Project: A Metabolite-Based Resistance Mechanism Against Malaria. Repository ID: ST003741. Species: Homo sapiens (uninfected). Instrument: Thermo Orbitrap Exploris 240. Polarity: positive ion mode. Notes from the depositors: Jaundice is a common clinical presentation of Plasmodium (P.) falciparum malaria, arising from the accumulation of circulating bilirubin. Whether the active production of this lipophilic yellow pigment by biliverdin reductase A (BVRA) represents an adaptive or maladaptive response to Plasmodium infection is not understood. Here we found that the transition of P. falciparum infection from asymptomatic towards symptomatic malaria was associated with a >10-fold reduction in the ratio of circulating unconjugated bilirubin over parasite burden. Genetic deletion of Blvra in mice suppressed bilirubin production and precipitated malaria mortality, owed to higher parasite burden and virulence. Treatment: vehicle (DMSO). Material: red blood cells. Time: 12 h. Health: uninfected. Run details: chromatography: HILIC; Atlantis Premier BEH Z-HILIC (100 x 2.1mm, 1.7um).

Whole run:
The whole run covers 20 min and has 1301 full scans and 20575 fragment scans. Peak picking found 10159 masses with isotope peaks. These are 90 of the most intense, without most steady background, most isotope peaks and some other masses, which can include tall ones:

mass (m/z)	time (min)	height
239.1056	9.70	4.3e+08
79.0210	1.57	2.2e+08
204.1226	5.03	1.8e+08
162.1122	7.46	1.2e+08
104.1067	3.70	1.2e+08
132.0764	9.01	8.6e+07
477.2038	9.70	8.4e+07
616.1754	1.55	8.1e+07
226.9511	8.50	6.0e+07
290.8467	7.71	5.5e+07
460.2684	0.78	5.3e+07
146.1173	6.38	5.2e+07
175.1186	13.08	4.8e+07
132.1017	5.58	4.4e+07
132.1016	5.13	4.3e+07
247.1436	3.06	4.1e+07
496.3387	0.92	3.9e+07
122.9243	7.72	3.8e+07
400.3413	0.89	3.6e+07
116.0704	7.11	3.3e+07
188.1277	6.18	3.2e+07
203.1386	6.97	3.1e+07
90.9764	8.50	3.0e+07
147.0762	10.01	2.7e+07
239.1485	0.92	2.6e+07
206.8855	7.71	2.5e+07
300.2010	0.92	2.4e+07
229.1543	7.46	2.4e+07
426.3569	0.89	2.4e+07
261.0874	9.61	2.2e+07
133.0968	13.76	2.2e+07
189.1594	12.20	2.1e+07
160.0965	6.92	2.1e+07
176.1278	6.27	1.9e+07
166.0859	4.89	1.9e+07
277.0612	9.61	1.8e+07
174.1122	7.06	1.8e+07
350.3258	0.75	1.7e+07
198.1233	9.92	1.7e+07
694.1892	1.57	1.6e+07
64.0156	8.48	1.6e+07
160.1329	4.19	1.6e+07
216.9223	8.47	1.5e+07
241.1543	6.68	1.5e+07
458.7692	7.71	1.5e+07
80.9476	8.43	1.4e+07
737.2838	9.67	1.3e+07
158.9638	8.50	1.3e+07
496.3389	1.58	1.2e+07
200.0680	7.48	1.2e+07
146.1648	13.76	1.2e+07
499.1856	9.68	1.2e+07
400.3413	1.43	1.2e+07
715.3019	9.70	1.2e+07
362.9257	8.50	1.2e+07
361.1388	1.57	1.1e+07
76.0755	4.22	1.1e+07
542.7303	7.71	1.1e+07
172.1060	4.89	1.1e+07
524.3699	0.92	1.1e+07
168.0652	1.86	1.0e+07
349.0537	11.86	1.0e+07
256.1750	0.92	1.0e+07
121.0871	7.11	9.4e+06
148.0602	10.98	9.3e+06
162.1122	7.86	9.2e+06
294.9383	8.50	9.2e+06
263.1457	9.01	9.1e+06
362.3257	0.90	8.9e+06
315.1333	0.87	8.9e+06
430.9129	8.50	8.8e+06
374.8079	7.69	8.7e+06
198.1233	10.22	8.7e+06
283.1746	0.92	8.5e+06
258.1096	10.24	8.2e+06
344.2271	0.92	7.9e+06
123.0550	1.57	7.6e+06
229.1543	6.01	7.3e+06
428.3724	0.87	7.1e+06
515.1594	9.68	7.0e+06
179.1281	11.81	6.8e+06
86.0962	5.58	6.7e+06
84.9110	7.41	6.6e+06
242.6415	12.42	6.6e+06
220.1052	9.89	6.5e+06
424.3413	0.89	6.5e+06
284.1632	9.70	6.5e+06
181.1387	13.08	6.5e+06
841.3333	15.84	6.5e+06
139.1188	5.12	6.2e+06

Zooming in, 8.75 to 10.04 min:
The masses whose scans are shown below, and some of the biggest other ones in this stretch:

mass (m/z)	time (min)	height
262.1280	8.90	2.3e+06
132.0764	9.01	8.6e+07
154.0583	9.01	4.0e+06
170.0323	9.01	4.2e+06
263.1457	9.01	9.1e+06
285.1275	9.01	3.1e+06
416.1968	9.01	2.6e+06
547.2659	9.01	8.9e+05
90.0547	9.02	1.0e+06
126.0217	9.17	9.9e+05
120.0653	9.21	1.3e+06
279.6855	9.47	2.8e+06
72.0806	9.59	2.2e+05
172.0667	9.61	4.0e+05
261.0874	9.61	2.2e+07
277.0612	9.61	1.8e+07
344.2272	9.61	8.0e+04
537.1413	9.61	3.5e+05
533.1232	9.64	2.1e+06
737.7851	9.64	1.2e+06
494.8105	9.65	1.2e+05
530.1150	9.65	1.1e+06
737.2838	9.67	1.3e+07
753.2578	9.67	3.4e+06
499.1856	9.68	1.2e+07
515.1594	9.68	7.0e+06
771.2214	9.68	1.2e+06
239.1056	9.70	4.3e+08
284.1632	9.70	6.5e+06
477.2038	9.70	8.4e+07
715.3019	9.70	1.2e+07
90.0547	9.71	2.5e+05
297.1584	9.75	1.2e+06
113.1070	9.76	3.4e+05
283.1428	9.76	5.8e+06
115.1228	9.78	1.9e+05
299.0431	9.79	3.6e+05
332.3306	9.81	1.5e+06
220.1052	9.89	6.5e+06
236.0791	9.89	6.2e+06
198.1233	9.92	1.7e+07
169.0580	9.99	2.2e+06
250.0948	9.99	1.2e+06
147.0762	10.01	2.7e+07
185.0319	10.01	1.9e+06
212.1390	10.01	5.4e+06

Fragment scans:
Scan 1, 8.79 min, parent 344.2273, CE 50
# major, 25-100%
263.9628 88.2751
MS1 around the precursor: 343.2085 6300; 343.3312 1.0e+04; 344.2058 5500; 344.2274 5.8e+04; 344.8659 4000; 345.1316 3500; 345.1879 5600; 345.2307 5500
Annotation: Best ion formula, uncertain: C14H34NO8+. This scan alone may not settle the call. Much of the strong signal is not assigned to this ion.

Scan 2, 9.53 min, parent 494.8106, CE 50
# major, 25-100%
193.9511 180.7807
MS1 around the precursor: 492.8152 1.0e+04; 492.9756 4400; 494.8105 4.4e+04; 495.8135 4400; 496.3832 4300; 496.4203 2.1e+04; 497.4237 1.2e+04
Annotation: Reads as inorganic or metal-containing ion. This scan alone may not settle the call. Estimated probability 0.78.

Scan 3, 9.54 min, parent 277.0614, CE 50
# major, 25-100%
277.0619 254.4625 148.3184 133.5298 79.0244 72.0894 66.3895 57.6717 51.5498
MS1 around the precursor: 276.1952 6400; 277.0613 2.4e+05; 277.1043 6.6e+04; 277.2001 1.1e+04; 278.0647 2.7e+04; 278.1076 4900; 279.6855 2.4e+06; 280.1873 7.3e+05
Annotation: Ion formula C8H18KN2O4S+; adduct and structure open. Another ion of the same compound would help confirm this. Much of the strong signal is not assigned to this ion.

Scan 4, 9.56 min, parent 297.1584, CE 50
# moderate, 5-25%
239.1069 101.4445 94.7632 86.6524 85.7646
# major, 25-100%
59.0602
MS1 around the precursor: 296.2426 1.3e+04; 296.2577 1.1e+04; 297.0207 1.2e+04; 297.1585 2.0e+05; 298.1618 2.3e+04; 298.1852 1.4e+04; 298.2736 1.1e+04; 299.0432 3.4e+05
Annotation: Best ion formula, uncertain: C18H21N2O2+. This scan alone may not settle the call. Estimated probability 0.72.
Annotated peaks:
  m/z 239.1069 C16H15O2+ loss of C2H6N2
  m/z 59.0602 C2H7N2+

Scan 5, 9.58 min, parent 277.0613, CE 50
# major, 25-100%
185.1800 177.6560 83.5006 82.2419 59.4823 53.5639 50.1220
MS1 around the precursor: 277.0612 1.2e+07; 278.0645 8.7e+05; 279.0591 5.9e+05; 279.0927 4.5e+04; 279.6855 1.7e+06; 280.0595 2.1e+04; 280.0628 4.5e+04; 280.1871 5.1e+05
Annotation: Ion formula C8H18KN2O4S+; adduct and structure open. Another ion of the same compound would help confirm this. Much of the strong signal is not assigned to this ion.

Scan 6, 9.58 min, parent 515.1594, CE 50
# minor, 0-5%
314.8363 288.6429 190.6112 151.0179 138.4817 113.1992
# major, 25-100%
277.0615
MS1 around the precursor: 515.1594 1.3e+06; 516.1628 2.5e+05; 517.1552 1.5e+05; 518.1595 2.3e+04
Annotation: Ion formula C16H36KN4O8S2+; adduct and structure open. Another ion of the same compound would help confirm this. Estimated probability 0.98.

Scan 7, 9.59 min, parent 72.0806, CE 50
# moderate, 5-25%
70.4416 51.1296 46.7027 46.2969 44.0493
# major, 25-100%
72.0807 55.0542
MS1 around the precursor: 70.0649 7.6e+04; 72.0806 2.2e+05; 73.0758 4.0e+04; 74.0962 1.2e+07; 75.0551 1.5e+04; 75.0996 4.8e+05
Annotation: C4H10N+; most likely C4H9N as [M+H]+. No structure assigned. Estimated probability 0.88.
Structure candidates, most likely first:
  Pyrrolidine, C1CCNC1 as [M+H]+, p=0.22
  1-aminobutan-2-ol, CCC(O)CN as [M+H-H2O]+, p=0.03
  something else, p=0.75
Annotated peaks:
  m/z 72.0807 C4H10N+ (precursor)
  m/z 55.0542 C4H7+ loss of NH3
  m/z 44.0493 C2H6N+ loss of C2H4

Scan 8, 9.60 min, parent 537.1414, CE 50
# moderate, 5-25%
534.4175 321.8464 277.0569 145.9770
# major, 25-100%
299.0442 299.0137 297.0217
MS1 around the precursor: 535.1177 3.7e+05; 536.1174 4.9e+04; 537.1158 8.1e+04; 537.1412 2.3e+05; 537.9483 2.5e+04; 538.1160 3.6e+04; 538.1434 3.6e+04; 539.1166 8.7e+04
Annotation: Best ion formula, uncertain: C16H35KN4NaO8S2+. Another ion of the same compound would help confirm this. Estimated probability 0.84.

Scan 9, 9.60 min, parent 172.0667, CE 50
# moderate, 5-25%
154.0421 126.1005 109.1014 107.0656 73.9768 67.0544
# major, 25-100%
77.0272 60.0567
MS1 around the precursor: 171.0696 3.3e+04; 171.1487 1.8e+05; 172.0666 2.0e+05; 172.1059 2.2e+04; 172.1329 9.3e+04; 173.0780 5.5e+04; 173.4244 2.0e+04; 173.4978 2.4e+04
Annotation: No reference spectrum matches. No formula scored well. By mass alone: 109.1014 C8H13+.

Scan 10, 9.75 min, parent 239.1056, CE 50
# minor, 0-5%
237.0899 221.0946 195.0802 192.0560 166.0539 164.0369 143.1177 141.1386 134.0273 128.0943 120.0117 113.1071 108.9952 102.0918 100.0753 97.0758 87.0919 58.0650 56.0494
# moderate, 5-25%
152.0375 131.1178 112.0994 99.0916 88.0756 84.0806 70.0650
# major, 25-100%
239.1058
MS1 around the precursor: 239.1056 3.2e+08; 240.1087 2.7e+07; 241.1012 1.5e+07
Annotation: [M+H]+ of 4-(2-Hydroxyethyl)-1-piperazineethanesulfonic acid (C8H18N2O4S); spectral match. O=S(=O)([O-])CCN1CC[NH+](CCO)CC1 Regioisomers cannot be ruled out by MS2.
Annotated peaks:
  m/z 239.1058 C8H19N2O4S+ (precursor)
  m/z 221.0946 C8H17N2O3S+ loss of H2O
  m/z 195.0802 C6H15N2O3S+ loss of C2H4O
  m/z 164.0369 C5H10NO3S+ loss of C3H9NO
  m/z 152.0375 C4H10NO3S+ loss of C4H9NO
  m/z 143.1177 C7H15N2O+ loss of CH4O3S
  m/z 131.1178 C6H15N2O+
  m/z 100.0753 C5H10NO+
  m/z 99.0916 C5H11N2+
  m/z 97.0758 C5H9N2+
  m/z 88.0756 C4H10NO+
  m/z 84.0806 C5H10N+
  m/z 70.0650 C4H8N+
  m/z 58.0650 C3H8N+

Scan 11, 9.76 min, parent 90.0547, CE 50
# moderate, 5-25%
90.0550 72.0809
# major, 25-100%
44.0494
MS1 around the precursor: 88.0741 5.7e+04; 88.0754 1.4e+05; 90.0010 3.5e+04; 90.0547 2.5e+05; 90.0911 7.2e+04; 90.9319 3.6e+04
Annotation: C3H8NO2+; most likely C3H7NO2 as [M+H]+. No structure assigned. Estimated probability 0.99.
Structure candidates for C3H7NO2 [M+H]+, most likely first:
  Alanine, CC(N)C(=O)O, p=0.26
  Sarcosine, CNCC(=O)O, p=0.13
  something else, p=0.61
Annotated peaks:
  m/z 90.0550 C3H8NO2+ (precursor)
  m/z 44.0494 C2H6N+ loss of CH2O2

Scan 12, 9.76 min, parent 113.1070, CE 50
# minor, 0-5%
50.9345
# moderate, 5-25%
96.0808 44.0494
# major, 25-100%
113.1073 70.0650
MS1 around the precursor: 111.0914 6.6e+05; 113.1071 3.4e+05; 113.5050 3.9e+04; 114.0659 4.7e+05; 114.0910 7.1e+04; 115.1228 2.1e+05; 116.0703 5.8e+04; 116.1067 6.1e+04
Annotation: Ion formula C6H13N2+; adduct and structure open. Estimated probability 1.00.
Structure candidates for C6H12N2 [M+H]+, most likely first:
  2,4,5-trimethyl-2,3-dihydro-1H-imidazole, CC1=C(C)NC(C)N1, p=0.03
  5,6-dimethyl-1,2,3,6-tetrahydropyrazine, CC1=NCCNC1C, p=0.03
  1,2,3,6,7,8-hexahydro-1,4-diazocine, C1=NCCNCCC1, p=0.03
  1-[(2R)-pyrrolidin-2-yl]ethanimine, CC(=N)C1CCCN1, p=0.03
  something else, p=0.88
Annotated peaks:
  m/z 113.1073 C6H13N2+ (precursor)
  m/z 96.0808 C6H10N+ loss of NH3
  m/z 70.0650 C4H8N+ loss of C2H5N
  m/z 44.0494 C2H6N+ loss of C4H7N

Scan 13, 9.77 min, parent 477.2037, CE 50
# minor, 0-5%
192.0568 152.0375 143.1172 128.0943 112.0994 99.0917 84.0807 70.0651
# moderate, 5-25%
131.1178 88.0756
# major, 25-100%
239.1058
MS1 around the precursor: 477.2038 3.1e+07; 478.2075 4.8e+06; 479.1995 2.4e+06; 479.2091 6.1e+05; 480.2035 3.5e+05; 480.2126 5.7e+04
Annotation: Comes out with scan 10, and the two masses fit one molecule, C8H18N2O4S, as [M+H]+ there and [2M+H]+ here. That would make the ion C16H37N4O8S2+.
Annotated peaks:
  m/z 152.0375 C4H10NO3S+
  m/z 131.1178 C6H15N2O+
  m/z 88.0756 C4H10NO+

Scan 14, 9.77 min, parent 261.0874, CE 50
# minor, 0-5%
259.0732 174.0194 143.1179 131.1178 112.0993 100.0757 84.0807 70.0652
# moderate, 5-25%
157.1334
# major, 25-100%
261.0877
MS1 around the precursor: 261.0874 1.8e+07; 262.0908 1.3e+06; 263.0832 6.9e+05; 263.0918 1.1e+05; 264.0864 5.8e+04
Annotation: C8H18N2O4S, seen as [M+Na]+; assigned to 4-(2-Hydroxyethyl)-1-piperazineethanesulfonic acid, O=S(=O)(O)CCN1CCN(CCO)CC1. Estimated probability 0.98.
Structure candidates for C8H18N2O4S [M+Na]+, most likely first:
  4-(2-Hydroxyethyl)-1-piperazineethanesulfonic acid, O=S(=O)(O)CCN1CCN(CCO)CC1, p=0.98
  something else, p=0.02
Annotated peaks:
  m/z 261.0877 C8H18N2NaO4S+ (precursor)
  m/z 174.0194 C4H9NNaO3S+ loss of C4H9NO
  m/z 157.1334 C8H17N2O+
  m/z 143.1179 C7H15N2O+
  m/z 131.1178 C6H15N2O+
  m/z 100.0757 C5H10NO+
  m/z 84.0807 C5H10N+
  m/z 70.0652 C4H8N+

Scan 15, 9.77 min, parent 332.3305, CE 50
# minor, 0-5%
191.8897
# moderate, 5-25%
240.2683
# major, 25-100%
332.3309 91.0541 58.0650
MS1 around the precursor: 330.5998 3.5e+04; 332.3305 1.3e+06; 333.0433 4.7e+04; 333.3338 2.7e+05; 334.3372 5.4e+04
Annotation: Benzyl-dimethyl-tetradecylammonium, CCCCCCCCCCCCCC[N+](C)(C)Cc1ccccc1 or a close isomer (C23H42N, [M]+). Estimated probability 0.97. Likely class: Benzene and substituted derivatives.
Annotated peaks:
  m/z 332.3309 C23H42N+ (precursor)
  m/z 240.2683 C16H34N+ loss of C7H8
  m/z 91.0541 C7H7+
  m/z 58.0650 C3H8N+

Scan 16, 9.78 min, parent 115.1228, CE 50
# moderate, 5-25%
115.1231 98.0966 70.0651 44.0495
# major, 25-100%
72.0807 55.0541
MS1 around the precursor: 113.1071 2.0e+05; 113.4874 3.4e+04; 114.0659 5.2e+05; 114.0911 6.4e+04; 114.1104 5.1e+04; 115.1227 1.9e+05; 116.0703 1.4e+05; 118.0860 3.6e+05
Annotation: C6H15N2+; most likely C6H14N2 as [M+H]+. No structure assigned. Estimated probability 0.74.
Structure candidates for C6H14N2 [M+H]+, most likely first:
  2,4,5-trimethylimidazolidine, CC1NC(C)C(C)N1, p=0.05
  2-methyl-1,3-diazepane, CC1NCCCCN1, p=0.04
  N'-ethenylbutane-1,4-diamine, C=CNCCCCN, p=0.04
  2-(aziridin-1-yl)-2-methylpropan-1-amine, CC(C)(CN)N1CC1, p=0.03
  something else, p=0.84
Annotated peaks:
  m/z 115.1231 C6H15N2+ (precursor)
  m/z 98.0966 C6H12N+ loss of NH3
  m/z 72.0807 C4H10N+ loss of C2H5N
  m/z 70.0651 C4H8N+ loss of C2H7N
  m/z 55.0541 C4H7+ loss of C2H8N2
  m/z 44.0495 C2H6N+ loss of C4H9N

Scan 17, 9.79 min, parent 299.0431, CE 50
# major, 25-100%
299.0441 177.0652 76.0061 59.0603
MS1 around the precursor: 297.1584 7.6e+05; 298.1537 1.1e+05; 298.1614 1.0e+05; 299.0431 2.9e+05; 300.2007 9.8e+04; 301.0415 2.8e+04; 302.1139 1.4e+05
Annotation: Ion formula C8H17KN2NaO4S+; adduct and structure open. Another ion of the same compound would help confirm this. Estimated probability 0.96.
Annotated peaks:
  m/z 299.0441 C8H17KN2NaO4S+ (precursor)
  m/z 177.0652 C7H15KNaO+
  m/z 76.0061 C4N2+•
  m/z 59.0603 C2H7N2+

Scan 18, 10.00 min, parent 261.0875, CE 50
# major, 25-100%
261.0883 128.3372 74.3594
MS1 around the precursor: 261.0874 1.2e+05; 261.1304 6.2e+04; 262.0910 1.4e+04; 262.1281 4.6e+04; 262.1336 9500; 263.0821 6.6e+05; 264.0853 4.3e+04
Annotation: Best ion formula, uncertain: C8H18N2NaO4S+. This scan alone may not settle the call.

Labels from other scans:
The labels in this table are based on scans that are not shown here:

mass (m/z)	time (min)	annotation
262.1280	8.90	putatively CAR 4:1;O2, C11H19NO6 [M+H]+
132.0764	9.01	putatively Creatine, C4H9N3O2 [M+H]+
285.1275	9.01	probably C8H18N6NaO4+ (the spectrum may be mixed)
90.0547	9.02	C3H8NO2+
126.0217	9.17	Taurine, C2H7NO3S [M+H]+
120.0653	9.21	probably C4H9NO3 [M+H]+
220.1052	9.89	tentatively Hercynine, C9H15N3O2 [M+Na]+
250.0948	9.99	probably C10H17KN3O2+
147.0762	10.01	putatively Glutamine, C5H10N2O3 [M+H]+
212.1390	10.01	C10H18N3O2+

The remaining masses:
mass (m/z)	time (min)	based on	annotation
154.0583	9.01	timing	probably [M+Na]+ of the molecule that gives 132.0764 (putatively Creatine)
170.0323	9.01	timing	probably [M+K]+ of the molecule that gives 132.0764 (putatively Creatine)
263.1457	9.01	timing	probably [2M+H]+ of the molecule that gives 132.0764 (putatively Creatine)
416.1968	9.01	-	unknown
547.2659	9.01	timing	probably [2M+Na]+ of the molecule that gives 285.1275 (C8H18N6O4)
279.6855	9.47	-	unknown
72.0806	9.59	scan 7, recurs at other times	probably C4H9N [M+H]+ (perhaps background, or a peak's tail)
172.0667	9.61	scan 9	unknown
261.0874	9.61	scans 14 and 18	4-(2-Hydroxyethyl)-1-piperazineethanesulfonic acid, C8H18N2O4S [M+Na]+, usually a lab contaminant
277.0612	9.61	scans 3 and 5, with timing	probably [M+K]+ of the molecule that gives 261.0874 (C8H18N2O4S), usually a lab contaminant
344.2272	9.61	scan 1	tentatively C14H34NO8+ (the spectrum may be mixed)
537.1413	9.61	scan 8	tentatively C16H35KN4NaO8S2+
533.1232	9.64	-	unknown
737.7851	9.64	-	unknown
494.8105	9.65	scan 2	probably an inorganic or metal-containing ion
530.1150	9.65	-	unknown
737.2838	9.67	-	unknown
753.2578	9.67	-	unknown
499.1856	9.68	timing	probably [2M+Na]+ of the molecule that gives 239.1056 (C8H18N2O4S), usually a lab contaminant
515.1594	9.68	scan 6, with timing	probably [2M+K]+ of the molecule that gives 239.1056 (C8H18N2O4S), usually a lab contaminant
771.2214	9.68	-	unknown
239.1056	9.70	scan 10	putatively 4-(2-Hydroxyethyl)-1-piperazineethanesulfonic acid, C8H18N2O4S [M+H]+, usually a lab contaminant
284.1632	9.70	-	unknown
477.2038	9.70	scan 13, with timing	probably [2M+H]+ of the molecule that gives 239.1056 (C8H18N2O4S), usually a lab contaminant
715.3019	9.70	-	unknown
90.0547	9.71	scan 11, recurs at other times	probably C3H7NO2 [M+H]+ (perhaps background, or a peak's tail)
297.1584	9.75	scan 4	tentatively C18H21N2O2+
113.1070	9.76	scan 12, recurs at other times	C6H13N2+ (perhaps background, or a peak's tail)
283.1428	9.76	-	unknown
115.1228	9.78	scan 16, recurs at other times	probably C6H14N2 [M+H]+ (perhaps background, or a peak's tail)
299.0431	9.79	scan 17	probably C8H17KN2NaO4S+
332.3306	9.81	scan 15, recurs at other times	Benzyl-dimethyl-tetradecylammonium or an isomer, C23H42N [M]+, usually a lab contaminant (perhaps background, or a peak's tail)
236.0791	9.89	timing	probably [M+K]+ of the molecule that gives 220.1052 (tentatively Hercynine)
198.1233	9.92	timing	probably [M+H]+ of the molecule that gives 220.1052 (tentatively Hercynine)
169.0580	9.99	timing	probably [M+Na]+ of the molecule that gives 147.0762 (putatively Glutamine)
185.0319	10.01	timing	probably [M+K]+ of the molecule that gives 147.0762 (putatively Glutamine)

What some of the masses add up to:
- At 9.01 min, 4 masses probably come from one molecule, putatively Creatine (C4H9N3O2): 132.0764 [M+H]+, 154.0583 [M+Na]+, 170.0323 [M+K]+ and 263.1457 [2M+H]+.
- At 9.01 min, 2 masses probably come from one molecule, C8H18N6O4: 285.1275 [M+Na]+ and 547.2659 [2M+Na]+.
- At 9.61 min, 2 masses probably come from one molecule, 4-(2-Hydroxyethyl)-1-piperazineethanesulfonic acid (C8H18N2O4S), usually a lab contaminant: 261.0874 [M+Na]+ and 277.0612 [M+K]+.
- At 9.70 min, 4 masses probably come from one molecule, putatively 4-(2-Hydroxyethyl)-1-piperazineethanesulfonic acid (C8H18N2O4S), usually a lab contaminant: 239.1056 [M+H]+, 477.2038 [2M+H]+, 499.1856 [2M+Na]+ and 515.1594 [2M+K]+.
- At 9.89 min, 3 masses probably come from one molecule, tentatively Hercynine (C9H15N3O2): 220.1052 [M+Na]+, 198.1233 [M+H]+ and 236.0791 [M+K]+.
- At 10.01 min, 3 masses probably come from one molecule, putatively Glutamine (C5H10N2O3): 147.0762 [M+H]+, 169.0580 [M+Na]+ and 185.0319 [M+K]+.